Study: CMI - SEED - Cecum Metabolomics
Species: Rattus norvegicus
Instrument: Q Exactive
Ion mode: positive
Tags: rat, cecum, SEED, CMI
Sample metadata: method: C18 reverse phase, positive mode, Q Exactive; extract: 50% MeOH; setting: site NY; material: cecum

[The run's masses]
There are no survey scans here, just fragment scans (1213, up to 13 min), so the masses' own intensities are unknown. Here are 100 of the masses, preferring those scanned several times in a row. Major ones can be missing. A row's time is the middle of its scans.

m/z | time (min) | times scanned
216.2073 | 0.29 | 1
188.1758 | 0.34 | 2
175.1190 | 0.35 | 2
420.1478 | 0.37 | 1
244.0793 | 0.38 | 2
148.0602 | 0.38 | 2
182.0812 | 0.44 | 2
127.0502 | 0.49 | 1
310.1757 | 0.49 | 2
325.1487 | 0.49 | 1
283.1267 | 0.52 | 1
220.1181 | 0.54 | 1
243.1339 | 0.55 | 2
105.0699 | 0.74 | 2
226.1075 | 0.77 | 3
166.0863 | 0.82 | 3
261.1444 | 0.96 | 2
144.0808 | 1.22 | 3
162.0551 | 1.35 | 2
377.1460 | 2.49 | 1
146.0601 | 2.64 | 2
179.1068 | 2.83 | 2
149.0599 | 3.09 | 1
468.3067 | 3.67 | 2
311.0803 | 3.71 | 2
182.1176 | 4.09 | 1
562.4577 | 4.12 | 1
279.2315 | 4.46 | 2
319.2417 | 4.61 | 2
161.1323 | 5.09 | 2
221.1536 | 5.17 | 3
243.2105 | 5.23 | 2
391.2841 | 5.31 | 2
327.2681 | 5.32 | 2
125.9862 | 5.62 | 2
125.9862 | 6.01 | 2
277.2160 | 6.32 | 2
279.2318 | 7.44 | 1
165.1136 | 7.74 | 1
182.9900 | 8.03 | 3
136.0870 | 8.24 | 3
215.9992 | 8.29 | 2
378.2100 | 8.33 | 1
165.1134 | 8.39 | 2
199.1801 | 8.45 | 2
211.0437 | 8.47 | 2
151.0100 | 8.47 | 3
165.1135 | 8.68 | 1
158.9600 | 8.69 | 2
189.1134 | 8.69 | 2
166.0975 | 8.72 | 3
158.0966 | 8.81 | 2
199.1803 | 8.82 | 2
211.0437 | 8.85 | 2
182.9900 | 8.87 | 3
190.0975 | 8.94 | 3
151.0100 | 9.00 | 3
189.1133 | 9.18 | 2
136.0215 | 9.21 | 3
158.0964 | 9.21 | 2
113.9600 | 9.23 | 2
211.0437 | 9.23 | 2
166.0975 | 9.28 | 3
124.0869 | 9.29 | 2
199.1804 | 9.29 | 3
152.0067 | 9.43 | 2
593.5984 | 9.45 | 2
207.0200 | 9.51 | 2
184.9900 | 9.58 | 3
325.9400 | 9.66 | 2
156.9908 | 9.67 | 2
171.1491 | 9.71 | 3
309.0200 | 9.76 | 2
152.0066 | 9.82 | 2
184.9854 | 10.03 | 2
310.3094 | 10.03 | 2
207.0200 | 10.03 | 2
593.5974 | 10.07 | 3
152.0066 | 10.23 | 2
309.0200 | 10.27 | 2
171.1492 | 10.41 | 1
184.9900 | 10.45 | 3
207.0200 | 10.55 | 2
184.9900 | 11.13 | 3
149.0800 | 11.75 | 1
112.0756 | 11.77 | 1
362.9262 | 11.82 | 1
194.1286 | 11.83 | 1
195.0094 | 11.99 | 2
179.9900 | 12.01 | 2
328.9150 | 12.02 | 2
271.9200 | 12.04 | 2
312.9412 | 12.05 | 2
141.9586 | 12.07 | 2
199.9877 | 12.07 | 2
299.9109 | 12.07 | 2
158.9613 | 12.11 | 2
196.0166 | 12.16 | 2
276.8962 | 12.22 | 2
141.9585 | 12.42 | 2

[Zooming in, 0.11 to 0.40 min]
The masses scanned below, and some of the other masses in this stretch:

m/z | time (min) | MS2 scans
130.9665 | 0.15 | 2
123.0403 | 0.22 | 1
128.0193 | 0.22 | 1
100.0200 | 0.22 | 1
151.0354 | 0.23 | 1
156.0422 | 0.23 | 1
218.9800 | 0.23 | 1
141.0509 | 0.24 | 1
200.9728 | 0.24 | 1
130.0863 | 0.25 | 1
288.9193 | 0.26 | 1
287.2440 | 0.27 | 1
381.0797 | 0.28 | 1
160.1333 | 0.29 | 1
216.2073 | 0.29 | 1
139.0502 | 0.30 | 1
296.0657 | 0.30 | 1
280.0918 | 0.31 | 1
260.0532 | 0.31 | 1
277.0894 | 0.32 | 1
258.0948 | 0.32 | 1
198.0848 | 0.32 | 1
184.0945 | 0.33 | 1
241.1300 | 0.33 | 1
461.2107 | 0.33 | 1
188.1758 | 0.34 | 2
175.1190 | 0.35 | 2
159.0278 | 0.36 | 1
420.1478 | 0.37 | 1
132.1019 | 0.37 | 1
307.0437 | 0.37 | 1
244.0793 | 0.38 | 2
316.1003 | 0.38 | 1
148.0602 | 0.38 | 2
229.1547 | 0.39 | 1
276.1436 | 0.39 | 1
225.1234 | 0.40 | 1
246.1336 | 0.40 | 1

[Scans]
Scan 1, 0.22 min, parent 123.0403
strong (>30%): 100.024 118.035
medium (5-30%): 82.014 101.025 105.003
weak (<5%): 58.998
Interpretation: Reads as magnesium adduct ion (MgC4H7N2O+).

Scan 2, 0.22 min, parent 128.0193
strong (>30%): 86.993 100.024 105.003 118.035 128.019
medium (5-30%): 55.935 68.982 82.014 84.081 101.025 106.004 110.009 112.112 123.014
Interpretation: Reads as magnesium adduct ion (MgC3H6NO3+).

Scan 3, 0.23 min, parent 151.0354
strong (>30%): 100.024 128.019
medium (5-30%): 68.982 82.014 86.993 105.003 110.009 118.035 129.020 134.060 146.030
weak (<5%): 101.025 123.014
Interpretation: Reads as magnesium adduct ion (MgC5H7N2O2+).

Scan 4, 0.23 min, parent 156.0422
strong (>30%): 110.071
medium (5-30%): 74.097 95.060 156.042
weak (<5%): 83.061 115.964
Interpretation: Likely inorganic or metal-containing ion. This scan alone may not settle the call.

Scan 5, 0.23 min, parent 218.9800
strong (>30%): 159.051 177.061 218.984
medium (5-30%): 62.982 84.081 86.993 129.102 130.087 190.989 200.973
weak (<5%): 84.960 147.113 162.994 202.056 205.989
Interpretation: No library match. No confident formula.

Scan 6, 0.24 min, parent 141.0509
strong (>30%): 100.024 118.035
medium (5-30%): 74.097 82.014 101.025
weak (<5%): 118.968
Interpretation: Reads as magnesium adduct ion (MgC4H9N2O2+).

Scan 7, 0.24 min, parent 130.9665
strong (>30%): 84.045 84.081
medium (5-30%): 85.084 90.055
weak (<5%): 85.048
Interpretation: Reads as iron adduct ion (FeC2H5NO2+). This scan alone may not settle the call.

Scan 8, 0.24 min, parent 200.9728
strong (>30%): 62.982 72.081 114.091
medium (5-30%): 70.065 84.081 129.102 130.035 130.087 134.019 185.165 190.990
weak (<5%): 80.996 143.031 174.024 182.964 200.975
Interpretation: Ion formula probably C7H2N2NaO2S+. This ion alone may not settle the call.

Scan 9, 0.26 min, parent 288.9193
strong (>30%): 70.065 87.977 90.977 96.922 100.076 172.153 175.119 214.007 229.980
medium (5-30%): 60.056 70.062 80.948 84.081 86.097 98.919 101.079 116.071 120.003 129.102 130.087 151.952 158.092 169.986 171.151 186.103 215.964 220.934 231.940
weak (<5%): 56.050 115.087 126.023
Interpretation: Likely inorganic or metal-containing ion. This scan alone may not settle the call.

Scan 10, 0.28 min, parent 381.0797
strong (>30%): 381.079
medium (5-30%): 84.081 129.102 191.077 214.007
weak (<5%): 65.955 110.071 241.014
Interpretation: Likely inorganic or metal-containing ion. This scan alone may not settle the call.

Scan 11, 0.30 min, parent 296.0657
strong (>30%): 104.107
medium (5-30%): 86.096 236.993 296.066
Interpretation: [M+K]+ of C8H20NO6P, probably Glycero-3-phosphocholine, C[N+](C)(C)CCOP(=O)([O-])OCC(O)CO. Likely class: Glycerophospholipids.
Chance of each structure for C8H20NO6P [M+K]+: Glycero-3-phosphocholine, C[N+](C)(C)CCOP(=O)([O-])OCC(O)CO: 87%; none of these: 13%
Fragment ions: 86.096: C5H12N+; 104.107: C5H14NO+ choline; 236.993: C5H11KO6P+; 296.066: precursor

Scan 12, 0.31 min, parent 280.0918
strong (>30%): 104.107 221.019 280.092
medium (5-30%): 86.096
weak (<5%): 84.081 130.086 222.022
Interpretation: Comes out with scan 11, and the two masses fit one molecule, C8H20NO6P, as [M+K]+ there and [M+Na]+ here. Glycero-3-phosphocholine, C[N+](C)(C)CCOP(=O)([O-])OCC(O)CO; C8H20NO6P, [M+Na]+. No standard was run. Likely class: Glycerophospholipids.
Chance of each structure for C8H20NO6P [M+Na]+: Glycero-3-phosphocholine, C[N+](C)(C)CCOP(=O)([O-])OCC(O)CO: 98%; none of these: 2%
Fragment ions: 84.081: C5H10N+; 86.096: C5H12N+; 104.107: C5H14NO+ choline; 221.019: C5H11NaO6P+; 280.092: precursor

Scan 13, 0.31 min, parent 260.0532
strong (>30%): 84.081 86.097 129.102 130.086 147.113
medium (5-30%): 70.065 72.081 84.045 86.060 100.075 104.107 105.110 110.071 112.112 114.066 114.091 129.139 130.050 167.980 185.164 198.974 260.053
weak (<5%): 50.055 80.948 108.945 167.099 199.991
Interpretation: Ion formula probably C11H11NNaO5+. This ion alone may not settle the call. Much of the strong signal is not assigned to this ion.

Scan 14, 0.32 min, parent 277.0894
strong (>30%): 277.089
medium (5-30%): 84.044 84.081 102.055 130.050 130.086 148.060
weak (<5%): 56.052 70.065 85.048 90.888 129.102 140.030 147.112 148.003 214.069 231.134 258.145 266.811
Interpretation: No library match. No confident formula. By mass alone: 148.060 C5H10NO4+, 130.086 C6H12NO2+, 130.050 C5H8NO3+, 129.102 C6H13N2O+, 102.055 C4H8NO2+, 84.081 C5H10N+, 84.044 C4H6NO+, 70.065 C4H8N+.

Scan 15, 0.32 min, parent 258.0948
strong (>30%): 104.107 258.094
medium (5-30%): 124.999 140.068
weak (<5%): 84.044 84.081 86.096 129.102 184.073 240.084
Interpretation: Ion formula probably C9H17NNaO6+. This ion alone may not settle the call.
Fragment ions: 84.044: C4H6NO+; 84.081: C5H10N+; 86.096: C5H12N+; 104.107: C5H14NO+; 140.068: C5H11NNaO2+; 258.094: precursor

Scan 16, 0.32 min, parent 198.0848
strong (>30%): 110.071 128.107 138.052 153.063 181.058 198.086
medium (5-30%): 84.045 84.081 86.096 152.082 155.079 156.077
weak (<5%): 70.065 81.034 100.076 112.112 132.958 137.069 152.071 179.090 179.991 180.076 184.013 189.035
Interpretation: [M+Na]+ of C6H13N3O3, probably Citrulline, NC(=O)NCCCC(N)C(=O)O. Likely class: Carboxylic acids and derivatives.
Chance of each structure for C6H13N3O3 [M+Na]+: Citrulline, NC(=O)NCCCC(N)C(=O)O: 86%; none of these: 14%
Fragment ions: 84.045: C4H6NO+; 84.081: C5H10N+; 86.096: C5H12N+; 110.071: C5H8N3+; 137.069: C5H10N2NaO+; 138.052: C5H9NNaO2+; 153.063: C5H10N2NaO2+; 155.079: C5H12N2NaO2+; 156.077: C6H10N3O2+; 181.058: C6H10N2NaO3+; 198.086: precursor

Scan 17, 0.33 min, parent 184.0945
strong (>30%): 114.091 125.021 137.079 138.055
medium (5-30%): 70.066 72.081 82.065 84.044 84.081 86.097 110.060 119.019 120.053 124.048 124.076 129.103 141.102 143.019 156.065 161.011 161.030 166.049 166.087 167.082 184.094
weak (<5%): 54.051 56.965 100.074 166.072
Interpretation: Tentatively Carnitine, C[N+](C)(C)CC(O)CC(=O)O (C7H15NO3, [M+Na]+). This scan alone may not settle the call.
Chance of each structure for C7H16NO3 [M+Na]+: Carnitine, C[N+](C)(C)CC(O)CC(=O)O: 54%; none of these: 46%
Fragment ions: 70.066: C4H8N+; 72.081: C4H10N+; 82.065: C5H8N+; 84.044: C4H6NO+; 84.081: C5H10N+; 86.097: C5H12N+; 110.060: C6H8NO+; 114.091: C6H12NO+; 124.076: C7H10NO+; 125.021: C4H6NaO3+; 184.094: precursor

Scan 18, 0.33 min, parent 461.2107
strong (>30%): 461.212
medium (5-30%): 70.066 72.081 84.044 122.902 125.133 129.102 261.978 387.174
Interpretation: Ion formula probably C18H34N2NaO10+. This ion alone may not settle the call.
Fragment ions: 70.066: C4H8N+; 72.081: C4H10N+; 84.044: C4H6NO+; 125.133: C9H17+; 129.102: C6H13N2O+; 387.174: C15H28N2NaO8+; 461.212: precursor

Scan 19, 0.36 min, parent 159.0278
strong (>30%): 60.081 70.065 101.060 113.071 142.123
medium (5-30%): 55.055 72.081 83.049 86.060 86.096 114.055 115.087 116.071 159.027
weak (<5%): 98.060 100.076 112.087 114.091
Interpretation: Ion formula probably C5H4N4NaO+. May be an in-source fragment. Much of the strong signal is not assigned to this ion.

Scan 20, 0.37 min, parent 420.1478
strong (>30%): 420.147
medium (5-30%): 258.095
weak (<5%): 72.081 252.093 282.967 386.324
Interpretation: Ion formula probably C15H27NNaO11+.
Chance of each structure for C15H27NO11 [M+Na]+: beta-Galp-(1->4)-GlcpNAc-OMe, COC1OC(CO)C(OC2OC(CO)C(O)C(O)C2O)C(O)C1NC(C)=O: 11%; COC1OC(CO)C(O)C(OC2OC(CO)C(O)C(O)C2O)C1NC(C)=O: 3%; none of these: 86%
Fragment ions: 72.081: C4H10N+; 258.095: C9H17NNaO6+; 420.147: precursor

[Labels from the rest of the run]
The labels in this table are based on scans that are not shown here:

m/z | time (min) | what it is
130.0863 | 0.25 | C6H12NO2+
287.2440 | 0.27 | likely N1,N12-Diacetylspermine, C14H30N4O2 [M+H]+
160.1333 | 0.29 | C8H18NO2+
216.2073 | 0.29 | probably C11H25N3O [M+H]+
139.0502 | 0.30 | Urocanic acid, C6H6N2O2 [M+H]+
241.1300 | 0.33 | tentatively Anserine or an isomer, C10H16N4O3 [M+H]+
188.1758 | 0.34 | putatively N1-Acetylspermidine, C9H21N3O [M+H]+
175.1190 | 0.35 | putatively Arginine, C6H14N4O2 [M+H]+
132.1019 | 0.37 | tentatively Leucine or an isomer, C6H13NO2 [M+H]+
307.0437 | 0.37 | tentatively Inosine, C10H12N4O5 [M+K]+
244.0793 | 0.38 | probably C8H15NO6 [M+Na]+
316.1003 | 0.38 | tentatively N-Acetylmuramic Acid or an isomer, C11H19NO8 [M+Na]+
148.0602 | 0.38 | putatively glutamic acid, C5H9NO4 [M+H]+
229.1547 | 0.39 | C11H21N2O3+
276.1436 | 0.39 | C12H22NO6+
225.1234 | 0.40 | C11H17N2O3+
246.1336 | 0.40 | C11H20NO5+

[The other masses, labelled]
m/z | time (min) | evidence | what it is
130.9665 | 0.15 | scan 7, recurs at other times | probably an iron adduct ion (perhaps background, or a peak's tail)
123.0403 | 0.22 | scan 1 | probably a magnesium adduct ion
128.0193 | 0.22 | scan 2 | probably a magnesium adduct ion
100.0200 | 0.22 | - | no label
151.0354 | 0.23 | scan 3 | probably a magnesium adduct ion
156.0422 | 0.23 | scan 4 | probably an inorganic or metal-containing ion
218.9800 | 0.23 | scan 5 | no label
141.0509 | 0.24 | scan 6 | probably a magnesium adduct ion
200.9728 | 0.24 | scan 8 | tentatively C7H2N2NaO2S+
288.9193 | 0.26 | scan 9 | probably an inorganic or metal-containing ion
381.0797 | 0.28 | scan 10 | probably an inorganic or metal-containing ion
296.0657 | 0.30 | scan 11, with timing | probably [M+K]+ of the molecule that gives 280.0918 (Glycero-3-phosphocholine)
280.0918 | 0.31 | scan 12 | Glycero-3-phosphocholine, C8H20NO6P [M+Na]+
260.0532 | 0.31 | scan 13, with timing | tentatively C11H11NNaO5+ (the spectrum may be mixed), though it may just be [M+K]+ of the molecule that gives 244.0793 (C8H15NO6)
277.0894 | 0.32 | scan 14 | no label
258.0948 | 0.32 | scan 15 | tentatively C9H17NNaO6+
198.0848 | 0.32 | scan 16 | likely Citrulline, C6H13N3O3 [M+Na]+
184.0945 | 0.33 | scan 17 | tentatively Carnitine, C7H15NO3 [M+Na]+
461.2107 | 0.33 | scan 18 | tentatively C18H34N2NaO10+
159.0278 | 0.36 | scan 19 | tentatively C5H4N4NaO+ (the spectrum may be mixed)
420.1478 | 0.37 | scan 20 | tentatively C15H27NNaO11+

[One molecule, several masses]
- At 0.31 min, 2 masses probably come from one molecule, Glycero-3-phosphocholine (C8H20NO6P): 280.0918 [M+Na]+ and 296.0657 [M+K]+.